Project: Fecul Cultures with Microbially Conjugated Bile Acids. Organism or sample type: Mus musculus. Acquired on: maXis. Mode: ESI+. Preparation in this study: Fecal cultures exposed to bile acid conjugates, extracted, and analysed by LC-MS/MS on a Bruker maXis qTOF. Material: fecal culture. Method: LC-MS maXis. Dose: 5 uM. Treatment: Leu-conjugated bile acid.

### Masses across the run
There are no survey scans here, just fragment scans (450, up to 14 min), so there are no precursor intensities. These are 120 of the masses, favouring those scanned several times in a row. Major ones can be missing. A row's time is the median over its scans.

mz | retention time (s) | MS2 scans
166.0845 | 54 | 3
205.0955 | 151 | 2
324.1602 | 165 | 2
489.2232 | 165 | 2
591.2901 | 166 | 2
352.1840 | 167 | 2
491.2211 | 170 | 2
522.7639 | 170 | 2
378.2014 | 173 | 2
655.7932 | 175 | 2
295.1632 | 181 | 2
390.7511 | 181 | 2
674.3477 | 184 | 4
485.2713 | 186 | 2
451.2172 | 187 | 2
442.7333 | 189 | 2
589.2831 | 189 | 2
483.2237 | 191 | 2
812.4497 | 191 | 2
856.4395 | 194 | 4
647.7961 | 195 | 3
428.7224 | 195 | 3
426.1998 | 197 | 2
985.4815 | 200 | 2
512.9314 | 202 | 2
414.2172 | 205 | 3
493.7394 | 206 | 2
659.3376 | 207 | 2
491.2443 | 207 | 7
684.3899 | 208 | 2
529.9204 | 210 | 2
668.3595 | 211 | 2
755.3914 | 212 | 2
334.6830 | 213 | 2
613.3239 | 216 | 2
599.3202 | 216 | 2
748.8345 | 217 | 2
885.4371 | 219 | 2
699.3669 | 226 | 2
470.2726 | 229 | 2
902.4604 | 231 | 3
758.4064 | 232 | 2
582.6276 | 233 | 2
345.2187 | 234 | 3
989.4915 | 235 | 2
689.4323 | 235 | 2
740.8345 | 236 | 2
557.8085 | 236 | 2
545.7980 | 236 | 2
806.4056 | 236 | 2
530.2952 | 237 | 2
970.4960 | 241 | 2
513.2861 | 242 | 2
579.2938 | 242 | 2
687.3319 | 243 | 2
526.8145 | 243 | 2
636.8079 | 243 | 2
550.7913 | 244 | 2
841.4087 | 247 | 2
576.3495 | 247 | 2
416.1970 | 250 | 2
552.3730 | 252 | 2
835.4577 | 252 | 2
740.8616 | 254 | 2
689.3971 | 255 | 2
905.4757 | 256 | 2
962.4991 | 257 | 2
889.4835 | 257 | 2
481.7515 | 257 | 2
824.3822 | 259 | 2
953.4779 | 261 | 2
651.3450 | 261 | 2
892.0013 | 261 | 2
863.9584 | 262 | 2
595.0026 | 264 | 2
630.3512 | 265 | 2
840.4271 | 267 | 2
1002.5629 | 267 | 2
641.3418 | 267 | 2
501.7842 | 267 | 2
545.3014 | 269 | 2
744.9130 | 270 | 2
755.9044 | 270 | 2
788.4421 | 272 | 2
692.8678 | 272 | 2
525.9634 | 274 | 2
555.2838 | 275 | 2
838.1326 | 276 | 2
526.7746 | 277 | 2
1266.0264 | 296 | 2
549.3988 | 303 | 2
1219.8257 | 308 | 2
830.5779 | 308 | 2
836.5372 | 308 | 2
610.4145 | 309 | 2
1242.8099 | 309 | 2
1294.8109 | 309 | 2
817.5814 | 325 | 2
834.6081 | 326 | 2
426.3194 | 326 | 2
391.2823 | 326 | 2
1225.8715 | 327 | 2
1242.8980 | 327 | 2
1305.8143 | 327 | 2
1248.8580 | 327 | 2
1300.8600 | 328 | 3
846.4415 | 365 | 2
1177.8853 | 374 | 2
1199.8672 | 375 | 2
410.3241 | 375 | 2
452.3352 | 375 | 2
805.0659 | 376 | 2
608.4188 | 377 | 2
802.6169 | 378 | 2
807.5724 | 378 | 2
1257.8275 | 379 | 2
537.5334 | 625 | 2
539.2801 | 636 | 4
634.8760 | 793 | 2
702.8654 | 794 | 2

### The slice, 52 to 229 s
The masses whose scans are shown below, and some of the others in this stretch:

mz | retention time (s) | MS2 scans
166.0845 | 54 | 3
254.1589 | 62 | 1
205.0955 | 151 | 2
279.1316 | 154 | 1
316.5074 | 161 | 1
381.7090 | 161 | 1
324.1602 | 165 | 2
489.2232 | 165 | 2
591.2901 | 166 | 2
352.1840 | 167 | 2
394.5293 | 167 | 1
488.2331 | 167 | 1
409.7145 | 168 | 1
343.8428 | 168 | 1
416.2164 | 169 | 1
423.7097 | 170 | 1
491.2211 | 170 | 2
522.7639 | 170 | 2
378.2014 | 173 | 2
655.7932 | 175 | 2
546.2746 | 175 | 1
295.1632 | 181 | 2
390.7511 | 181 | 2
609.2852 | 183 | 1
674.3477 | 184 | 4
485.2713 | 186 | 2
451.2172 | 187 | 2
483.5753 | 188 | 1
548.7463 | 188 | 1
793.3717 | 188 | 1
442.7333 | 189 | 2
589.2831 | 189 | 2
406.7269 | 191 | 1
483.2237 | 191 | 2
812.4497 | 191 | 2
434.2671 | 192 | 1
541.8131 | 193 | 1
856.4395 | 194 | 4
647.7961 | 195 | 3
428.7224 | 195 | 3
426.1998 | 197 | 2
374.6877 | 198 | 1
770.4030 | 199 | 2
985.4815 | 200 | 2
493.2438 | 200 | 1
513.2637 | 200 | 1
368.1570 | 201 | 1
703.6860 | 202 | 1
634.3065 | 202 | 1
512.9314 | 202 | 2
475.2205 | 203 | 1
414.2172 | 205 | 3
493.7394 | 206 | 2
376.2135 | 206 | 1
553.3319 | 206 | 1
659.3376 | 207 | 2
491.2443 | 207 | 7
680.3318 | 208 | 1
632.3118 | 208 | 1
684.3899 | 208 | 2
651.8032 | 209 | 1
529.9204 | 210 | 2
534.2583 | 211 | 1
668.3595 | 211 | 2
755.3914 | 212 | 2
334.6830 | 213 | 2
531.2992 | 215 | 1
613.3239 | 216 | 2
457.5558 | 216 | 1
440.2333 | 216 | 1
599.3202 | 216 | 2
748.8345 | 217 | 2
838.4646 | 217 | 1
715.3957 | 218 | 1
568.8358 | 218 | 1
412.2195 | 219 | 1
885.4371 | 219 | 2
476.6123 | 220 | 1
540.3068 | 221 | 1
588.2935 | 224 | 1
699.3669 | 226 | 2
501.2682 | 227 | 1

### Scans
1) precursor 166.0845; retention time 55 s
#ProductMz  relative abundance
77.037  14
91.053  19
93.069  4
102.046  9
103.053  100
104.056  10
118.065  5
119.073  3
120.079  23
[M+H]+ of C9H11NO2. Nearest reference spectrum Phenylalanine, OC(=O)C(N)Cc1ccccc1; the fit is partial, so an isomer is as likely.

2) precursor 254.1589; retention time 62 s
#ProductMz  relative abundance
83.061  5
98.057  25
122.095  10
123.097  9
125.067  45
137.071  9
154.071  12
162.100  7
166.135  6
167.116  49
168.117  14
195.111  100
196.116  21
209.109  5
Ion formula probably C10H24NO6+. This spectrum alone may not be enough to confirm it.

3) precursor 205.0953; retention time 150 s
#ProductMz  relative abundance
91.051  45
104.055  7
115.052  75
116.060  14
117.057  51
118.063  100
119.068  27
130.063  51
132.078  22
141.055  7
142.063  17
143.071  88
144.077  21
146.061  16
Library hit: Tryptophan; C11H12N2O2; [M+H]+; NC(Cc1c[nH]c2ccccc12)C(=O)O.

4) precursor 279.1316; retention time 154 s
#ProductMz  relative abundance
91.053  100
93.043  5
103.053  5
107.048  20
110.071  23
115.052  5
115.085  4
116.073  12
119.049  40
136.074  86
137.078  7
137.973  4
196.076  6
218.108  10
Tentatively tyrosyl-proline, NC(Cc1ccc(O)cc1)C(=O)N1CCCC1C(=O)O or a related isomer (C14H18N2O4, [M+H]+). (p = 0.58)

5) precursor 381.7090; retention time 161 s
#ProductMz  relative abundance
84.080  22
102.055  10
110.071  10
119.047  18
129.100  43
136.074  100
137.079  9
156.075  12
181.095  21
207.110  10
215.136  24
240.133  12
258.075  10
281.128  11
Fragments with one fitting formula: 84.080 C5H10N+.

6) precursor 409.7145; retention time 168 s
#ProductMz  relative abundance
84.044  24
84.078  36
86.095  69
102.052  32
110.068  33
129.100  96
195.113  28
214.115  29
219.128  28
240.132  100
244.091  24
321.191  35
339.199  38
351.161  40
Fragments with one fitting formula: 86.095 C5H12N+, 84.044 C4H6NO+.

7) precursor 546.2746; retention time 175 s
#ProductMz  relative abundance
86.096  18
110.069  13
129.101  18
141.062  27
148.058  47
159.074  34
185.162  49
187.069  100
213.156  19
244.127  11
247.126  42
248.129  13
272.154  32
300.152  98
Ion C23H40N5O10+, likely [M+H]+ of C23H39N5O10; structure open. This scan alone may not settle the call. (p = 0.90)

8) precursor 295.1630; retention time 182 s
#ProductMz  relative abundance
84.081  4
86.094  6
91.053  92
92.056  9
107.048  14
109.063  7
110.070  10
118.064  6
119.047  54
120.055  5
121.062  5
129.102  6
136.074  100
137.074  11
H-Tyr-Leu-OH, CC(C)CC(NC(=O)C(N)Cc1ccc(O)cc1)C(=O)O or a close isomer (C15H22N2O4, [M+H]+). (p = 0.90).
Chance of each structure for C15H22N2O4 [M+H]+: H-Tyr-Leu-OH, CC(C)CC(NC(=O)C(N)Cc1ccc(O)cc1)C(=O)O: 0.38; H-Tyr-Ile-OH, CCC(C)C(NC(=O)C(N)Cc1ccc(O)cc1)C(=O)O: 0.09; not listed: 0.53

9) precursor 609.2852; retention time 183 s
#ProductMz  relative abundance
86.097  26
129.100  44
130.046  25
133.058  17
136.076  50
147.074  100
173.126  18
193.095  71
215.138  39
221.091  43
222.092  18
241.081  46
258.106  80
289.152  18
Ion C27H41N6O10+, likely [M+H]+ of C27H40N6O10; structure open. This scan alone may not settle the call. (p = 0.91).
Chance of each structure for C27H40N6O10 [M+H]+: CC(C)CC(NC(=O)C(Cc1ccc(O)cc1)NC(=O)CN)C(=O)NC(CCC(=O)O)C(=O)NC(CCC(N)=O)C(=O)O (in silico): 0.12; not listed: 0.88

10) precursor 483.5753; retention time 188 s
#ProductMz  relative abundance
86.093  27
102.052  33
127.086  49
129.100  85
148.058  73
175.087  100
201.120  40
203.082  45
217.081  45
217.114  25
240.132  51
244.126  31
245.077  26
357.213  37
Fragments with one fitting formula: 127.086 C6H11N2O+.

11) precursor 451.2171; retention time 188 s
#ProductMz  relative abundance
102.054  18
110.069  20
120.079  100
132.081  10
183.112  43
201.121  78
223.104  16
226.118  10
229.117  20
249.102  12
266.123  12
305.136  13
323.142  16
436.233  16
Ion C21H31N4O7+, likely [M+H]+ of C21H30N4O7; structure open. (p = 0.89). Likely class: Polypeptides.
Chance of each structure for C21H30N4O7 [M+H]+: CC(C)C(NC(=O)C(N)CCC(=O)O)C(=O)NC(Cc1ccccc1)C(=O)NCC(=O)O (in silico): 0.14; CC(C)C(NC(=O)C(N)CCC(=O)O)C(=O)NCC(=O)NC(Cc1ccccc1)C(=O)O (in silico): 0.05; not listed: 0.81

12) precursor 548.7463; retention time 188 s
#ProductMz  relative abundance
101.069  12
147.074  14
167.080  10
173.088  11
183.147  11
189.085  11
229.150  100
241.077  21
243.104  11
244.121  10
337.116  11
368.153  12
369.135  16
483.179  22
Fragments with one fitting formula: 147.074 C5H11N2O3+, 101.069 C4H9N2O+.

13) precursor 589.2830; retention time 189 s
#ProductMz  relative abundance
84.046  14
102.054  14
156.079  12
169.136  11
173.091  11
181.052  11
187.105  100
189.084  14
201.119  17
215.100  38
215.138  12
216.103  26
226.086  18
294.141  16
Ion C24H41N6O11+, likely [M+H]+ of C24H40N6O11; structure open. This scan alone may not settle the call. (p = 0.72)

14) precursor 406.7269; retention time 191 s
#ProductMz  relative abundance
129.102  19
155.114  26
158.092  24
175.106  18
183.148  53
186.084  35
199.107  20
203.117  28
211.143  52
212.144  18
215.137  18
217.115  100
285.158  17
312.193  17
Fragments with one fitting formula: 129.102 C6H13N2O+.

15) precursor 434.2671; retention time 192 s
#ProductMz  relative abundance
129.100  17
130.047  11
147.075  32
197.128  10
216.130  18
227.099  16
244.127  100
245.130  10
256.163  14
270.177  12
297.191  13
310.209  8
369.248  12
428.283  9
Fragments with one fitting formula: 147.075 C5H11N2O3+.

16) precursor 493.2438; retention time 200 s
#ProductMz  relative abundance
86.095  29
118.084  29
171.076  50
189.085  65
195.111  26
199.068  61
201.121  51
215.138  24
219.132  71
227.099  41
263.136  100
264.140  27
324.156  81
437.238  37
Fragments with one fitting formula: 118.084 C5H12NO2+, 86.095 C5H12N+.

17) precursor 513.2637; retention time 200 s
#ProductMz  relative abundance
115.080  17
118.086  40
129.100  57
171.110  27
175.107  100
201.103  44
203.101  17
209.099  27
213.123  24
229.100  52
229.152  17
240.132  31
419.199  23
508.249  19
Fragments with one fitting formula: 118.086 C5H12NO2+.

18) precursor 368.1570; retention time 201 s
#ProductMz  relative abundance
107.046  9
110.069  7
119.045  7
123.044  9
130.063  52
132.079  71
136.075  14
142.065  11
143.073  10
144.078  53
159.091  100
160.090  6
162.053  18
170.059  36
[M+H]+ of C20H21N3O4; probably Tryptophyltyrosine, NC(Cc1c[nH]c2ccccc12)C(=O)NC(Cc1ccc(O)cc1)C(=O)O or a near isomer. (p = 0.74)

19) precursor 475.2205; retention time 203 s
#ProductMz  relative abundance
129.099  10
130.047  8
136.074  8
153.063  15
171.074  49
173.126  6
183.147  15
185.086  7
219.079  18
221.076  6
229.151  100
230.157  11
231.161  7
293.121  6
Ion C20H35N4O7S+, likely [M+H]+ of C20H34N4O7S; structure open. This scan alone may not settle the call. (p = 0.92).
Chance of each structure for C20H34N4O7S [M+H]+: CCC(C)C(NC(=O)C1CCCN1C(=O)C(CCSC)NC(=O)C(N)CC(=O)O)C(=O)O (in silico): 0.08; CSCCC(NC(=O)C(N)CC(=O)O)C(=O)N1CCCC1C(=O)NC(CC(C)C)C(=O)O (in silico): 0.03; not listed: 0.89

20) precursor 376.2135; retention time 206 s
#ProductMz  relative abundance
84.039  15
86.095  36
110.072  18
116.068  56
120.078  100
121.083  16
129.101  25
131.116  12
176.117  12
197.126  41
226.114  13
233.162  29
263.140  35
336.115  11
Fragments with one fitting formula: 86.095 C5H12N+.

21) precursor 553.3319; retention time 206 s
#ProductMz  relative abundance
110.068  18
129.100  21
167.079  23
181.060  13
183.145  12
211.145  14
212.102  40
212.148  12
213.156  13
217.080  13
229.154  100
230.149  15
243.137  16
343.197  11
Ion formula probably C26H45N6O7+. This spectrum alone may not be enough to confirm it. (p = 0.64).
Chance of each structure for C26H44N6O7 [M+H]+: CC(C)CC(N)C(=O)N1CCCC1C(=O)NC(C(=O)N1CCCC1C(=O)NC(CCC(N)=O)C(=O)O)C(C)C: 0.26; CCC(C)C(N)C(=O)N1CCCC1C(=O)NC(C(=O)N1CCCC1C(=O)NC(CCC(N)=O)C(=O)O)C(C)C (in silico): 0.03; not listed: 0.71

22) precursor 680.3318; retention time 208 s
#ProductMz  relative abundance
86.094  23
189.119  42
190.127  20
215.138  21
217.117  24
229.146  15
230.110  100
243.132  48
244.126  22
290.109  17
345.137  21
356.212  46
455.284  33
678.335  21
Best formula C38H42FN7O4 as [M+H]+; not identified further.

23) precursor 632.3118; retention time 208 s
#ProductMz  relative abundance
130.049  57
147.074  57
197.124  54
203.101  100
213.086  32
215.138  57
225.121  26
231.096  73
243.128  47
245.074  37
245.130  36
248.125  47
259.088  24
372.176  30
Ion C27H46N5O12+, likely [M+H]+ of C27H45N5O12; structure open. This scan alone may not settle the call. (p = 0.82)

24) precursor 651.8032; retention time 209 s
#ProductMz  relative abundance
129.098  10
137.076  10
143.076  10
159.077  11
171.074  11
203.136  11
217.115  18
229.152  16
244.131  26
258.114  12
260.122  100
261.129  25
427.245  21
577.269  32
Fragments with one fitting formula: 171.074 C7H11N2O3+.

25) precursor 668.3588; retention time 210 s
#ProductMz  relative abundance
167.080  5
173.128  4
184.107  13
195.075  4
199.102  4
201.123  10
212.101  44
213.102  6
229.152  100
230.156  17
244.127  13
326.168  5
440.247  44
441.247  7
Ion C30H50N7O10+, likely [M+H]+ of C30H49N7O10; structure open. (p = 0.96) Likely class: Peptidomimetics.

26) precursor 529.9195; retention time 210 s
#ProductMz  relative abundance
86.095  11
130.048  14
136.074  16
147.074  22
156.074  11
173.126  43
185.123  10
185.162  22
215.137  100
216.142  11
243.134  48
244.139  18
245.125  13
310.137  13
Fragments with one fitting formula: 147.074 C5H11N2O3+, 130.048 C5H8NO3+, 86.095 C5H12N+.

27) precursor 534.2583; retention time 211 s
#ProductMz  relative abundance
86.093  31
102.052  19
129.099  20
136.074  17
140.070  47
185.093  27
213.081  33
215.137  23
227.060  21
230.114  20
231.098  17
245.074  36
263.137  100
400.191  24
Fragments with one fitting formula: 140.070 C7H10NO2+.

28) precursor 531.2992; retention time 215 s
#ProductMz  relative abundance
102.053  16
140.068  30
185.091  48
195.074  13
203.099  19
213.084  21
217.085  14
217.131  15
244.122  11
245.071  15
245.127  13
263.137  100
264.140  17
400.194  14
Fragments with one fitting formula: 102.053 C4H8NO2+.

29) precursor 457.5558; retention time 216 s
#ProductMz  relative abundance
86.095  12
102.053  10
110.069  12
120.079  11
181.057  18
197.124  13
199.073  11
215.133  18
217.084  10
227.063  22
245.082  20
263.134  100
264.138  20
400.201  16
Fragments with one fitting formula: 86.095 C5H12N+.

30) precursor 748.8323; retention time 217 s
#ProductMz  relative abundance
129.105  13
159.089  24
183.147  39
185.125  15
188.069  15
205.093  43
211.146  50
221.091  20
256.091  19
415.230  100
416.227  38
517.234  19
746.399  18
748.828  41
Fragments with one fitting formula: 159.089 C10H11N2+.

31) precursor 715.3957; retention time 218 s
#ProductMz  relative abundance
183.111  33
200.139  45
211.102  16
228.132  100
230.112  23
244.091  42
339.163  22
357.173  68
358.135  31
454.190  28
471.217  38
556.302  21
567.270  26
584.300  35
Ion C31H55N8O11+, likely [M+H]+ of C31H54N8O11; structure open. (p = 0.94)

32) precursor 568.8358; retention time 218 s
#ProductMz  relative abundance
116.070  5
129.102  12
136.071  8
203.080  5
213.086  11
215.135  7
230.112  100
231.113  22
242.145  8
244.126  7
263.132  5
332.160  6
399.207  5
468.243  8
Fragments with one fitting formula: 129.102 C6H13N2O+, 116.070 C5H10NO2+.

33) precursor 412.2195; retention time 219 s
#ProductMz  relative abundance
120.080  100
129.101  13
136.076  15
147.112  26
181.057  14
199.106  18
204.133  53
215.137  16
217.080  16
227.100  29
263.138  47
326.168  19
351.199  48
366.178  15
Mass differences fit C2H6O to 366.178. Fragments with one fitting formula: 129.101 C6H13N2O+, 120.080 C8H10N+.

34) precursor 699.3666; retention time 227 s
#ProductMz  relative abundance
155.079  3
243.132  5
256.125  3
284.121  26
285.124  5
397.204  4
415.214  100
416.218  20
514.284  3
Ranked ion formulas (unconfirmed): C41H49F2N4O4+, score 0.40.

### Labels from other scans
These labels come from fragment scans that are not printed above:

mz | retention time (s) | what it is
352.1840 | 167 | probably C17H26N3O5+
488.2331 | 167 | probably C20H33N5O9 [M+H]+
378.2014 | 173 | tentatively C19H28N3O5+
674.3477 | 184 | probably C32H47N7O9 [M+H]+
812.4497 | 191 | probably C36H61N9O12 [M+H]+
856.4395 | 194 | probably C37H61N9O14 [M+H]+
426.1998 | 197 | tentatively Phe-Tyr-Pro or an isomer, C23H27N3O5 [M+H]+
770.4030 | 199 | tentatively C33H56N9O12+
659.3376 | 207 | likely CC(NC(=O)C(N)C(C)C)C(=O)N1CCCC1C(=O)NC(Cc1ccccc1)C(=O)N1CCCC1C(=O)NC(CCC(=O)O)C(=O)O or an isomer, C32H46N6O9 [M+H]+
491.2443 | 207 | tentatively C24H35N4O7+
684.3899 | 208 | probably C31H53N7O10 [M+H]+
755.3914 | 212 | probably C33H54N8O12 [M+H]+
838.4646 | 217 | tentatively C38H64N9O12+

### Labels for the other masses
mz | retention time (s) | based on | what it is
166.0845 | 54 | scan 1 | tentatively Phenylalanine or an isomer, C9H11NO2 [M+H]+
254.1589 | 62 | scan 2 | tentatively C10H24NO6+
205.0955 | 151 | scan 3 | putatively Tryptophan, C11H12N2O2 [M+H]+
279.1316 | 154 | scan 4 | tentatively tyrosyl-proline or an isomer, C14H18N2O4 [M+H]+
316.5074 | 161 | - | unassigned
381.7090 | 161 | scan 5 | unassigned
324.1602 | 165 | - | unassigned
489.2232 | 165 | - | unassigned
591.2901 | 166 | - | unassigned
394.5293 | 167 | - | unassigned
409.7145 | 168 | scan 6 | unassigned
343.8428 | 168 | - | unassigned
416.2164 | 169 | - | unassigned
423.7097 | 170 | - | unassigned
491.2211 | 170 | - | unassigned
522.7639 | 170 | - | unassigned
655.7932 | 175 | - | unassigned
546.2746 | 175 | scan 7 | probably C23H39N5O10 [M+H]+
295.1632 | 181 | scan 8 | H-Tyr-Leu-OH or an isomer, C15H22N2O4 [M+H]+
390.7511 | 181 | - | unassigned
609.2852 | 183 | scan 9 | probably C27H40N6O10 [M+H]+
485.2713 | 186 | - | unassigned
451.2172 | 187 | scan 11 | probably C21H30N4O7 [M+H]+
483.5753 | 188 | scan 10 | unassigned
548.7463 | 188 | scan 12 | unassigned
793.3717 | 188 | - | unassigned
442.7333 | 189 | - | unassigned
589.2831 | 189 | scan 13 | probably C24H40N6O11 [M+H]+
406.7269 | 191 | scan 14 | unassigned
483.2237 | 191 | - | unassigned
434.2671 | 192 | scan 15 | unassigned
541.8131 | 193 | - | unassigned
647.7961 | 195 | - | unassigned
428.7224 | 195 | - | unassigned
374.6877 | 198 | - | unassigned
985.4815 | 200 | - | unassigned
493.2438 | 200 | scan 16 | unassigned
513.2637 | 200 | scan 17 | unassigned
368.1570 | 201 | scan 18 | likely Tryptophyltyrosine or an isomer, C20H21N3O4 [M+H]+
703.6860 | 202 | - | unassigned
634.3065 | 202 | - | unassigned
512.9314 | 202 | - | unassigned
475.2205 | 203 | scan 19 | probably C20H34N4O7S [M+H]+
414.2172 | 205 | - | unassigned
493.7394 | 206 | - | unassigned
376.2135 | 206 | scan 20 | unassigned
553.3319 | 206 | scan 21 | tentatively C26H45N6O7+
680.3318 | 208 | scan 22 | probably C38H42FN7O4 [M+H]+
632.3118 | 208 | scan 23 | probably C27H45N5O12 [M+H]+
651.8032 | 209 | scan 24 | unassigned
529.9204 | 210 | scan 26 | unassigned
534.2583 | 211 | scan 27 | unassigned
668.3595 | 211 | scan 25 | probably C30H49N7O10 [M+H]+
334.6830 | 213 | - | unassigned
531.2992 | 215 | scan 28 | unassigned
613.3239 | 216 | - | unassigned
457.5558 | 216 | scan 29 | unassigned
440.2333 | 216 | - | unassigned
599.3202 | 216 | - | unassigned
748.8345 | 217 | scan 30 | unassigned
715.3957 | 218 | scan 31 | probably C31H54N8O11 [M+H]+
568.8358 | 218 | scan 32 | unassigned
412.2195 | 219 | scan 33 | unassigned
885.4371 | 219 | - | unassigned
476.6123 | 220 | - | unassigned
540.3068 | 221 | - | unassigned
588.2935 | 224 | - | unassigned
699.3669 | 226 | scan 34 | unassigned
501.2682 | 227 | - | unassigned